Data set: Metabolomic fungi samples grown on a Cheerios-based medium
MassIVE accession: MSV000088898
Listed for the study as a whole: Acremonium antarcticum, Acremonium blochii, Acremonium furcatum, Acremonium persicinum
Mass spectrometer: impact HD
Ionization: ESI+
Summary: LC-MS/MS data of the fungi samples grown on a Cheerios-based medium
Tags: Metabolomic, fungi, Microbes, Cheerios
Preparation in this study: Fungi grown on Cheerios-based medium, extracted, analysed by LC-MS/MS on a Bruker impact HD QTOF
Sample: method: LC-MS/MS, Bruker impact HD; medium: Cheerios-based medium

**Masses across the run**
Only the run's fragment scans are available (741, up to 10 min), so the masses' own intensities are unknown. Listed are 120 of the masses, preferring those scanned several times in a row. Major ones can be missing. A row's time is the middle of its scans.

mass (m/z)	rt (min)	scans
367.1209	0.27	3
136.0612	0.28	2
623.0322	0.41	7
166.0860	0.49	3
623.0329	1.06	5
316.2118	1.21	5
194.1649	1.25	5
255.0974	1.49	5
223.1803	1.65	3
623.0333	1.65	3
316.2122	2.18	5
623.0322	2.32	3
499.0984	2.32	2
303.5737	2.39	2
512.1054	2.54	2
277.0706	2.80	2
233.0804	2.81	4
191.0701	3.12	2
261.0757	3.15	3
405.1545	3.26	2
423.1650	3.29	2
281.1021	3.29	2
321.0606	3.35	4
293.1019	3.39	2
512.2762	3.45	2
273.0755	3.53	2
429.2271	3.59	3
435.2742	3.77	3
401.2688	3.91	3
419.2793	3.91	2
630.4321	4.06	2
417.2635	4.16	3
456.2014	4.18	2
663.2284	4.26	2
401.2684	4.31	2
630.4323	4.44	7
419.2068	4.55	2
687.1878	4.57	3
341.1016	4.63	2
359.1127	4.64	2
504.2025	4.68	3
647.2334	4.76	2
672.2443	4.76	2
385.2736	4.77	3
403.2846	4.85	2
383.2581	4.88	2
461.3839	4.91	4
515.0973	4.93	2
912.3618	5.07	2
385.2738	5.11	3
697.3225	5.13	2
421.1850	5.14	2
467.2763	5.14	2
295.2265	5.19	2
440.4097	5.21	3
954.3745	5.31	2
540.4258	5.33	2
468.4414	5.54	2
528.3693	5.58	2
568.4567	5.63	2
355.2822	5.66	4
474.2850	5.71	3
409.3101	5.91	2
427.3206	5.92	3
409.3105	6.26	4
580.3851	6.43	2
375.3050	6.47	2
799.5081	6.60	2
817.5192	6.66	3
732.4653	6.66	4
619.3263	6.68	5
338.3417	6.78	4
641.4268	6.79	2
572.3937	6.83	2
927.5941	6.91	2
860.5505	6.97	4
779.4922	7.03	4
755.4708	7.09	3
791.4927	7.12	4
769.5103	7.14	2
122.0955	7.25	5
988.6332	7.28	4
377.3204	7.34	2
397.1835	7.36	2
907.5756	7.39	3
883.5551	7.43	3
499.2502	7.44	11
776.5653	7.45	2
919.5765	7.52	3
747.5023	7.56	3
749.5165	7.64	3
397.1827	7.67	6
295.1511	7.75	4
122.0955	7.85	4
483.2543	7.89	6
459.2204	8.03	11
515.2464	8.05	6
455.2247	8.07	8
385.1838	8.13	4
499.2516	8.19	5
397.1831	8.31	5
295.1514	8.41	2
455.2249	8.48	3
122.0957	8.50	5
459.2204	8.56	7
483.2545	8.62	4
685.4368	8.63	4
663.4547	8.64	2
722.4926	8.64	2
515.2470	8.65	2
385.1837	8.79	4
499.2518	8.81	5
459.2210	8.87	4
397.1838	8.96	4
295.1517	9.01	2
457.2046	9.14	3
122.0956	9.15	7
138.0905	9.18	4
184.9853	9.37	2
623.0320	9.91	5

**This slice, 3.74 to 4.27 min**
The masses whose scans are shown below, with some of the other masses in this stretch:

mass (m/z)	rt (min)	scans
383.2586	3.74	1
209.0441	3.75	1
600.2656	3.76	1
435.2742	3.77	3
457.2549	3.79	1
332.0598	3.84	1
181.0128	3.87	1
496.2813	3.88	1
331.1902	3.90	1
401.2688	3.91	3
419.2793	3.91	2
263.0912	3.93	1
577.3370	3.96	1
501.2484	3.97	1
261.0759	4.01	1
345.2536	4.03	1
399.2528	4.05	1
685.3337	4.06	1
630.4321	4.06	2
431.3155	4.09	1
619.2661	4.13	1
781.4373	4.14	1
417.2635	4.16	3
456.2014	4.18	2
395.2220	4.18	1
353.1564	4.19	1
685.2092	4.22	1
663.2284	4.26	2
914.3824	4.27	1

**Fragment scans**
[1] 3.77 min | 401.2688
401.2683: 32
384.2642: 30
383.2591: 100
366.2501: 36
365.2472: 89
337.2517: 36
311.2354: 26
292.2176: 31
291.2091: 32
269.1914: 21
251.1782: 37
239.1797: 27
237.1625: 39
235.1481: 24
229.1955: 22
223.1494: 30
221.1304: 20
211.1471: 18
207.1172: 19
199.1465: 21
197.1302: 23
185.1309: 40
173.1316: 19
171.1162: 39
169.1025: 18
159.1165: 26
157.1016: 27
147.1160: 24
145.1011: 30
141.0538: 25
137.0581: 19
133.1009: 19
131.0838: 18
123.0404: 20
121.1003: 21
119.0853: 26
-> Best ion formula, uncertain: C25H37O4+.
Annotated peaks: m/z 401.2683 C25H37O4+ precursor; m/z 365.2472 C25H33O2+; m/z 337.2517 C24H33O+; m/z 311.2354 C22H31O+; m/z 292.2176 C22H28+•; m/z 291.2091 C22H27+; m/z 251.1782 C19H23+; m/z 237.1625 C18H21+; m/z 211.1471 C16H19+; m/z 199.1465 C15H19+; m/z 185.1309 C14H17+; m/z 173.1316 C13H17+; m/z 171.1162 C13H15+; m/z 159.1165 C12H15+; m/z 147.1160 C11H15+; m/z 145.1011 C11H13+; m/z 141.0538 C7H9O3+; m/z 133.1009 C10H13+; m/z 121.1003 C9H13+; m/z 119.0853 C9H11+

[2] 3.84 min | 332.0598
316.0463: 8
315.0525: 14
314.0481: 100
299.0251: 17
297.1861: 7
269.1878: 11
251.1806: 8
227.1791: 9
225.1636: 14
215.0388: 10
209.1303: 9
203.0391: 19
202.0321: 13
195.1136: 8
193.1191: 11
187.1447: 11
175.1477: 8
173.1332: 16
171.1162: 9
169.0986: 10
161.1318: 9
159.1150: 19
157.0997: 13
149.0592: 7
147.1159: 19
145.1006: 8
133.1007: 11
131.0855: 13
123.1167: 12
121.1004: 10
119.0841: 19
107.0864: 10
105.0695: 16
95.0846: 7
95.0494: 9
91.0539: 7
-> Losses from the precursor: H2O to 314.0481. By mass alone: 131.0855 C10H11+, 123.1167 C9H15+, 121.1004 C9H13+, 105.0695 C8H9+, 95.0846 C7H11+, 95.0494 C6H7O+, 91.0539 C7H7+.

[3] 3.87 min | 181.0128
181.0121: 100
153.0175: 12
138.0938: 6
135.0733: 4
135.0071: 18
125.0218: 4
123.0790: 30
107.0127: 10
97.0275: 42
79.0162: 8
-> Likely formula C8H4O5 ([M+H]+, ion C8H5O5+).
Chance of each structure for C8H4O5 [M+H]+: 20% 5-hydroxy-1,4-benzodioxine-2,3-dione, O=c1oc2cccc(O)c2oc1=O; 9% 5,6-dihydroxy-1-benzofuran-2,3-dione, O=C1Oc2cc(O)c(O)cc2C1=O; 5% 2,3,4-trihydroxybicyclo[4.2.0]octa-1,3,5-triene-7,8-dione, O=c1c(=O)c2c(O)c(O)c(O)cc12; 66% not listed
Annotated peaks: m/z 181.0121 C8H5O5+ precursor; m/z 153.0175 C7H5O4+; m/z 97.0275 C5H5O2+

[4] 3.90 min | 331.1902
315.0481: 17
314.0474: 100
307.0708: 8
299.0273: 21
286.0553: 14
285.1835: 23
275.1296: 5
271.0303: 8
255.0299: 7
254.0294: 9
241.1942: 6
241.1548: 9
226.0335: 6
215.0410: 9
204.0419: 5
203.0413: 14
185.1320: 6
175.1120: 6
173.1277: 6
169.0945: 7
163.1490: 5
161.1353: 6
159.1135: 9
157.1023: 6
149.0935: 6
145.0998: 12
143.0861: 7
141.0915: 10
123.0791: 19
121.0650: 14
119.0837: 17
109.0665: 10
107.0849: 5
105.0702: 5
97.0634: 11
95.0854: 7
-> Likely formula C20H26O4 ([M+H]+, ion C20H27O4+). Much of the strong signal is not assigned to this ion.

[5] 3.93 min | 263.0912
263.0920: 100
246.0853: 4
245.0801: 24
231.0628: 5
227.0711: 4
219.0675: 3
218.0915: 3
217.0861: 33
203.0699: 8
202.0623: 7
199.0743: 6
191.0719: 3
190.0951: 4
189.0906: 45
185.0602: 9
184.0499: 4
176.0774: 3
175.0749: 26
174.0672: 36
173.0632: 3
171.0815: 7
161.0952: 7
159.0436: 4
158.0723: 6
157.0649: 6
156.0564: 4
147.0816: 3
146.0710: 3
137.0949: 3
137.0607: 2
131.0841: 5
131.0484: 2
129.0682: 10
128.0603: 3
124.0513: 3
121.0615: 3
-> Losses from the precursor: H2O to 245.0801, CH2O2 to 217.0861, C2H4O2 to 203.0699, C2H2O3 to 189.0906.

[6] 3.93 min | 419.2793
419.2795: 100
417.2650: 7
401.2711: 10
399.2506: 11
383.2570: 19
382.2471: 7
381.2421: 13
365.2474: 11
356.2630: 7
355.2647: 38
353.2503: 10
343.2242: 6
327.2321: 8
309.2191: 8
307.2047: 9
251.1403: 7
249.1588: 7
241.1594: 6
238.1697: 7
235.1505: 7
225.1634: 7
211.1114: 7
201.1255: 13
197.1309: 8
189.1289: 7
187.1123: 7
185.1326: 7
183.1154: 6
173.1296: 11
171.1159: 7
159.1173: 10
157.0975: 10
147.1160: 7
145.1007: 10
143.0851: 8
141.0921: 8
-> Ion formula C25H39O5+; adduct and structure open.

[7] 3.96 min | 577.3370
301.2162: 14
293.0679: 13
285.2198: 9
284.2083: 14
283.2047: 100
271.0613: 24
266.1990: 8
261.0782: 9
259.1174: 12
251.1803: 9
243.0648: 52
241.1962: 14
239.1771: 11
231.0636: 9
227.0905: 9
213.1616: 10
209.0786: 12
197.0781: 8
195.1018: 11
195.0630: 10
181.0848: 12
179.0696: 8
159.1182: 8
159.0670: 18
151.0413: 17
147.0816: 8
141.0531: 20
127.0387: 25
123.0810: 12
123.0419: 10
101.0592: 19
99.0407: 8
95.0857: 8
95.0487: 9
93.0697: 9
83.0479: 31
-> By mass alone: 127.0387 C6H7O3+, 101.0592 C5H9O2+, 95.0857 C7H11+, 95.0487 C6H7O+, 93.0697 C7H9+.

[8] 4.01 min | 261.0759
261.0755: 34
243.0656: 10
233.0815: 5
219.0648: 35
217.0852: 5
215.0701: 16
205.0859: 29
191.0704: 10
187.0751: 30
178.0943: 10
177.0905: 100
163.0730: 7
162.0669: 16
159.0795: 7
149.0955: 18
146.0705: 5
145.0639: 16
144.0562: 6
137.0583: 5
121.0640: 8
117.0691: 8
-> Ion formula C14H13O5+; adduct and structure open.
Annotated peaks: m/z 261.0755 C14H13O5+ precursor; m/z 219.0648 C12H11O4+; m/z 217.0852 C13H13O3+; m/z 215.0701 C13H11O3+; m/z 205.0859 C12H13O3+; m/z 191.0704 C11H11O3+; m/z 187.0751 C12H11O2+; m/z 177.0905 C11H13O2+; m/z 162.0669 C10H10O2+•; m/z 159.0795 C11H11O+; m/z 145.0639 C10H9O+; m/z 137.0583 C8H9O2+; m/z 121.0640 C8H9O+; m/z 117.0691 C9H9+

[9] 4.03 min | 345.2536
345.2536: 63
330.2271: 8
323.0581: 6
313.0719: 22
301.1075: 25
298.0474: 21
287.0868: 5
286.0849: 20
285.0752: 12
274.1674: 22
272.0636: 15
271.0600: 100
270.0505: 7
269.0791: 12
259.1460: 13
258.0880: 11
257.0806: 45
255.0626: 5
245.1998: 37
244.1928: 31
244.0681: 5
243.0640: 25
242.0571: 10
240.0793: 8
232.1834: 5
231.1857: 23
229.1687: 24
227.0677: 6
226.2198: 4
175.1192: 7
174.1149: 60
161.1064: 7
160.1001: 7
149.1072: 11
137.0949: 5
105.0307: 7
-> Ion formula C21H33N2O2+; adduct and structure open. This scan alone may not settle the call. Much of the strong signal is not assigned to this ion.

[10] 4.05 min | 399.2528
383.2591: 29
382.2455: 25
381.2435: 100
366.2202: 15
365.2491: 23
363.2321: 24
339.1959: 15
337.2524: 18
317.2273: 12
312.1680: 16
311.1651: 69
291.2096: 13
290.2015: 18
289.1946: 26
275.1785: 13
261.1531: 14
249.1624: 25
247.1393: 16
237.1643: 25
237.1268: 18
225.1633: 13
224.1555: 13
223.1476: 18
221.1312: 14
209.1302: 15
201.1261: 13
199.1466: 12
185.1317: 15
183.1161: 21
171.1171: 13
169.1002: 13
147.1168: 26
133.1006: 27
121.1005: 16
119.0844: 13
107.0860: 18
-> Ion formula C25H35O4+; adduct and structure open.
Annotated peaks: m/z 337.2524 C24H33O+; m/z 291.2096 C22H27+; m/z 290.2015 C22H26+•; m/z 289.1946 C22H25+; m/z 249.1624 C19H21+; m/z 237.1268 C17H17O+; m/z 225.1633 C17H21+; m/z 224.1555 C17H20+•; m/z 223.1476 C17H19+; m/z 221.1312 C17H17+; m/z 201.1261 C14H17O+; m/z 199.1466 C15H19+; m/z 185.1317 C14H17+; m/z 183.1161 C14H15+; m/z 171.1171 C13H15+; m/z 169.1002 C13H13+; m/z 147.1168 C11H15+; m/z 133.1006 C10H13+; m/z 121.1005 C9H13+; m/z 119.0844 C9H11+; m/z 107.0860 C8H11+

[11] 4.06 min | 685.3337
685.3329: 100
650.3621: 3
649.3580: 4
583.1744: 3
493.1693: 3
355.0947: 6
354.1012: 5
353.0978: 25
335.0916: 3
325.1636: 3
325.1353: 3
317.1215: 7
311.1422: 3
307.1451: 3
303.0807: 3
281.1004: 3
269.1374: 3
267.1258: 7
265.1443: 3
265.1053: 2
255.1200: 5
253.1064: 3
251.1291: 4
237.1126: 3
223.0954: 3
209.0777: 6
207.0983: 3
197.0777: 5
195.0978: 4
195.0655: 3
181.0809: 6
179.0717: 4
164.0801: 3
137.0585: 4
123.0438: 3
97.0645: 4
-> By mass alone: 97.0645 C6H9O+.

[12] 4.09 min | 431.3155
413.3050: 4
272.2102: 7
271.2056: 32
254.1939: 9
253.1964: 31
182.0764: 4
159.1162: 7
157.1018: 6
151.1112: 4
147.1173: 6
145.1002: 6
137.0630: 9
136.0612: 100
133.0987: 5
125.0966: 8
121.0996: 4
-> Best ion formula, uncertain: C27H43O4+. Much of the strong signal is not assigned to this ion.

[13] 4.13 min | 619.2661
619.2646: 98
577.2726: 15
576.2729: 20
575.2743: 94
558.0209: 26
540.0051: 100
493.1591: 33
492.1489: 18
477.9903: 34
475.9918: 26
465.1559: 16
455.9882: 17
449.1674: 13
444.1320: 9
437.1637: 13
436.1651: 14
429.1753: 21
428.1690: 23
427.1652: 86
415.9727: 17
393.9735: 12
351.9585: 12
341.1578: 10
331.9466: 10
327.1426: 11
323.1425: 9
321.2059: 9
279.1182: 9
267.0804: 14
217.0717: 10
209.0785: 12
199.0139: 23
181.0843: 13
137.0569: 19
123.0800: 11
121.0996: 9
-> Losses from the precursor: CO2 to 575.2743. By mass alone: 123.0800 C8H11O+.

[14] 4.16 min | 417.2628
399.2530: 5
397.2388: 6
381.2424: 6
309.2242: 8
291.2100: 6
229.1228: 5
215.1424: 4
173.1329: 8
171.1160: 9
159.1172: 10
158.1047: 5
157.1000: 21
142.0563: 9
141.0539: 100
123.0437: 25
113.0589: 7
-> Ion formula C25H37O5+; adduct and structure open.
Annotated peaks: m/z 399.2530 C25H35O4+; m/z 381.2424 C25H33O3+; m/z 291.2100 C22H27+; m/z 215.1424 C15H19O+; m/z 171.1160 C13H15+; m/z 159.1172 C12H15+; m/z 157.1000 C12H13+; m/z 141.0539 C7H9O3+; m/z 113.0589 C6H9O2+

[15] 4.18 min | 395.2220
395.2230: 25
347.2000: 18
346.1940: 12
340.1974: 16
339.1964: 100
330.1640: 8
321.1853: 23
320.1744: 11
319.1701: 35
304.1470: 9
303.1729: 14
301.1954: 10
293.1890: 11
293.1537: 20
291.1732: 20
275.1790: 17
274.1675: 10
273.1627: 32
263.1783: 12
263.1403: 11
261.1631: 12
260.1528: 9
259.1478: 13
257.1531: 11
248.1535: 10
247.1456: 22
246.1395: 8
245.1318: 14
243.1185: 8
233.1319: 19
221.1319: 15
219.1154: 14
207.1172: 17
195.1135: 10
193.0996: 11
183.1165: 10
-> Best ion formula, uncertain: C25H31O4+.

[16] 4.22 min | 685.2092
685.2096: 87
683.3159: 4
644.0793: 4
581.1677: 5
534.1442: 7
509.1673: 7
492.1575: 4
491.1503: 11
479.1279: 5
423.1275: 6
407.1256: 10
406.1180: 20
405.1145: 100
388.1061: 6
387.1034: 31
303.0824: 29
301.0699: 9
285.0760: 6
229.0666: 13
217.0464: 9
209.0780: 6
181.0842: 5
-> Likely formula C32H38O15 ([M+Na]+, ion C32H38NaO15+).
Chance of each structure for C32H38O15 [M+Na]+: 13% CC1Cc2cc(O)cc(O)c2C(=O)OC(C)CC(=O)OC(C)Cc2cc(O)cc(O)c2C(=O)OC(C)CC(=O)OC(CO)CC(=O)O1; 10% CC1Cc2cc(O)cc(O)c2C(=O)OC(C)CC(=O)OCC(O)CC(=O)OC(C)Cc2cc(O)cc(O)c2C(=O)OC(C)CC(=O)O1; 77% not listed
Annotated peaks: m/z 685.2096 C32H38NaO15+ precursor; m/z 491.1503 C22H28NaO11+; m/z 479.1279 C24H24NaO9+; m/z 423.1275 C20H23O10+; m/z 405.1145 C18H22NaO9+; m/z 387.1034 C18H20NaO8+; m/z 303.0824 C14H16NaO6+; m/z 301.0699 C16H13O6+; m/z 229.0666 C8H14NaO6+; m/z 217.0464 C10H10NaO4+; m/z 209.0780 C9H14NaO4+; m/z 181.0842 C10H13O3+

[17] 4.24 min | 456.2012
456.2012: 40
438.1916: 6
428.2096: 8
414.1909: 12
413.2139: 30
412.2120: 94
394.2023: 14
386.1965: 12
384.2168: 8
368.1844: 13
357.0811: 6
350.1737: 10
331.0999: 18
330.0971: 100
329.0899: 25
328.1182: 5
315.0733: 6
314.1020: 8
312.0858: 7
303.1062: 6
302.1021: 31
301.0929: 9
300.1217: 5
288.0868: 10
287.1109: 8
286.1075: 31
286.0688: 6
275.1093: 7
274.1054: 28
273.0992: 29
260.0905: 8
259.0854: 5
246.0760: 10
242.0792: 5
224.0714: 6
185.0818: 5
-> Likely formula C25H29NO7 ([M+H]+, ion C25H30NO7+).
Chance of each structure for C25H29NO7 [M+H]+: 13% CCCCCCCC(=O)C1=C2C=C3C=C(C=CC(=O)O)N(CCO)C=C3C(=O)C2(C)OC1=O (in silico); 87% not listed
Annotated peaks: m/z 456.2012 C25H30NO7+ precursor; m/z 414.1909 C23H28NO6+; m/z 412.2120 C24H30NO5+; m/z 384.2168 C23H30NO4+; m/z 368.1844 C22H26NO4+; m/z 350.1737 C22H24NO3+; m/z 330.0971 C17H16NO6+; m/z 314.1020 C17H16NO5+; m/z 312.0858 C17H14NO5+; m/z 302.1021 C16H16NO5+; m/z 300.1217 C17H18NO4+; m/z 288.0868 C15H14NO5+; m/z 286.1075 C16H16NO4+; m/z 286.0688 C15H12NO5+; m/z 274.1054 C15H16NO4+; m/z 273.0992 C15H15NO4+•; m/z 260.0905 C14H14NO4+; m/z 246.0760 C13H12NO4+; m/z 242.0792 C14H12NO3+

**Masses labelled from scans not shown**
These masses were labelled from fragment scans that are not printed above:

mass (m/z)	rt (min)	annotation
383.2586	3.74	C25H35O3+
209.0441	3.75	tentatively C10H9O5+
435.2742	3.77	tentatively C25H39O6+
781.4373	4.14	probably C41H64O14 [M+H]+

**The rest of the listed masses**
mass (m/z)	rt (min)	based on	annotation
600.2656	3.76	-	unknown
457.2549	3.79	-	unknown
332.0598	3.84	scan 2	unknown
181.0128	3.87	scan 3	probably C8H4O5 [M+H]+
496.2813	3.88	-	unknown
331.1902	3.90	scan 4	probably C20H26O4 [M+H]+ (the spectrum may be mixed)
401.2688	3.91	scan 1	tentatively C25H37O4+
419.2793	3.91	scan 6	probably C25H39O5+
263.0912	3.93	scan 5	unknown
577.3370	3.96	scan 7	unknown
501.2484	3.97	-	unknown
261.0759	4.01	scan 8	C14H13O5+
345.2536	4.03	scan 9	probably C21H33N2O2+ (the spectrum may be mixed)
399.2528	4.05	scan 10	C25H35O4+
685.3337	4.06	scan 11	unknown
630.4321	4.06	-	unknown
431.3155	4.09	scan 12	tentatively C27H43O4+ (the spectrum may be mixed)
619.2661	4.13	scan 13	unknown
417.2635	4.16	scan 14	C25H37O5+
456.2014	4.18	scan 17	probably C25H29NO7 [M+H]+
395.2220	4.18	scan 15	tentatively C25H31O4+
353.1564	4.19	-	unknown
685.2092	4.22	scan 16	probably C32H38O15 [M+Na]+
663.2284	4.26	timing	probably [M+H]+ of the molecule that gives 685.2092 (C32H38O15)
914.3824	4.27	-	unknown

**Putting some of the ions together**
- At 4.22 min, 2 masses probably come from one molecule, C32H38O15: 685.2092 [M+Na]+ and 663.2284 [M+H]+.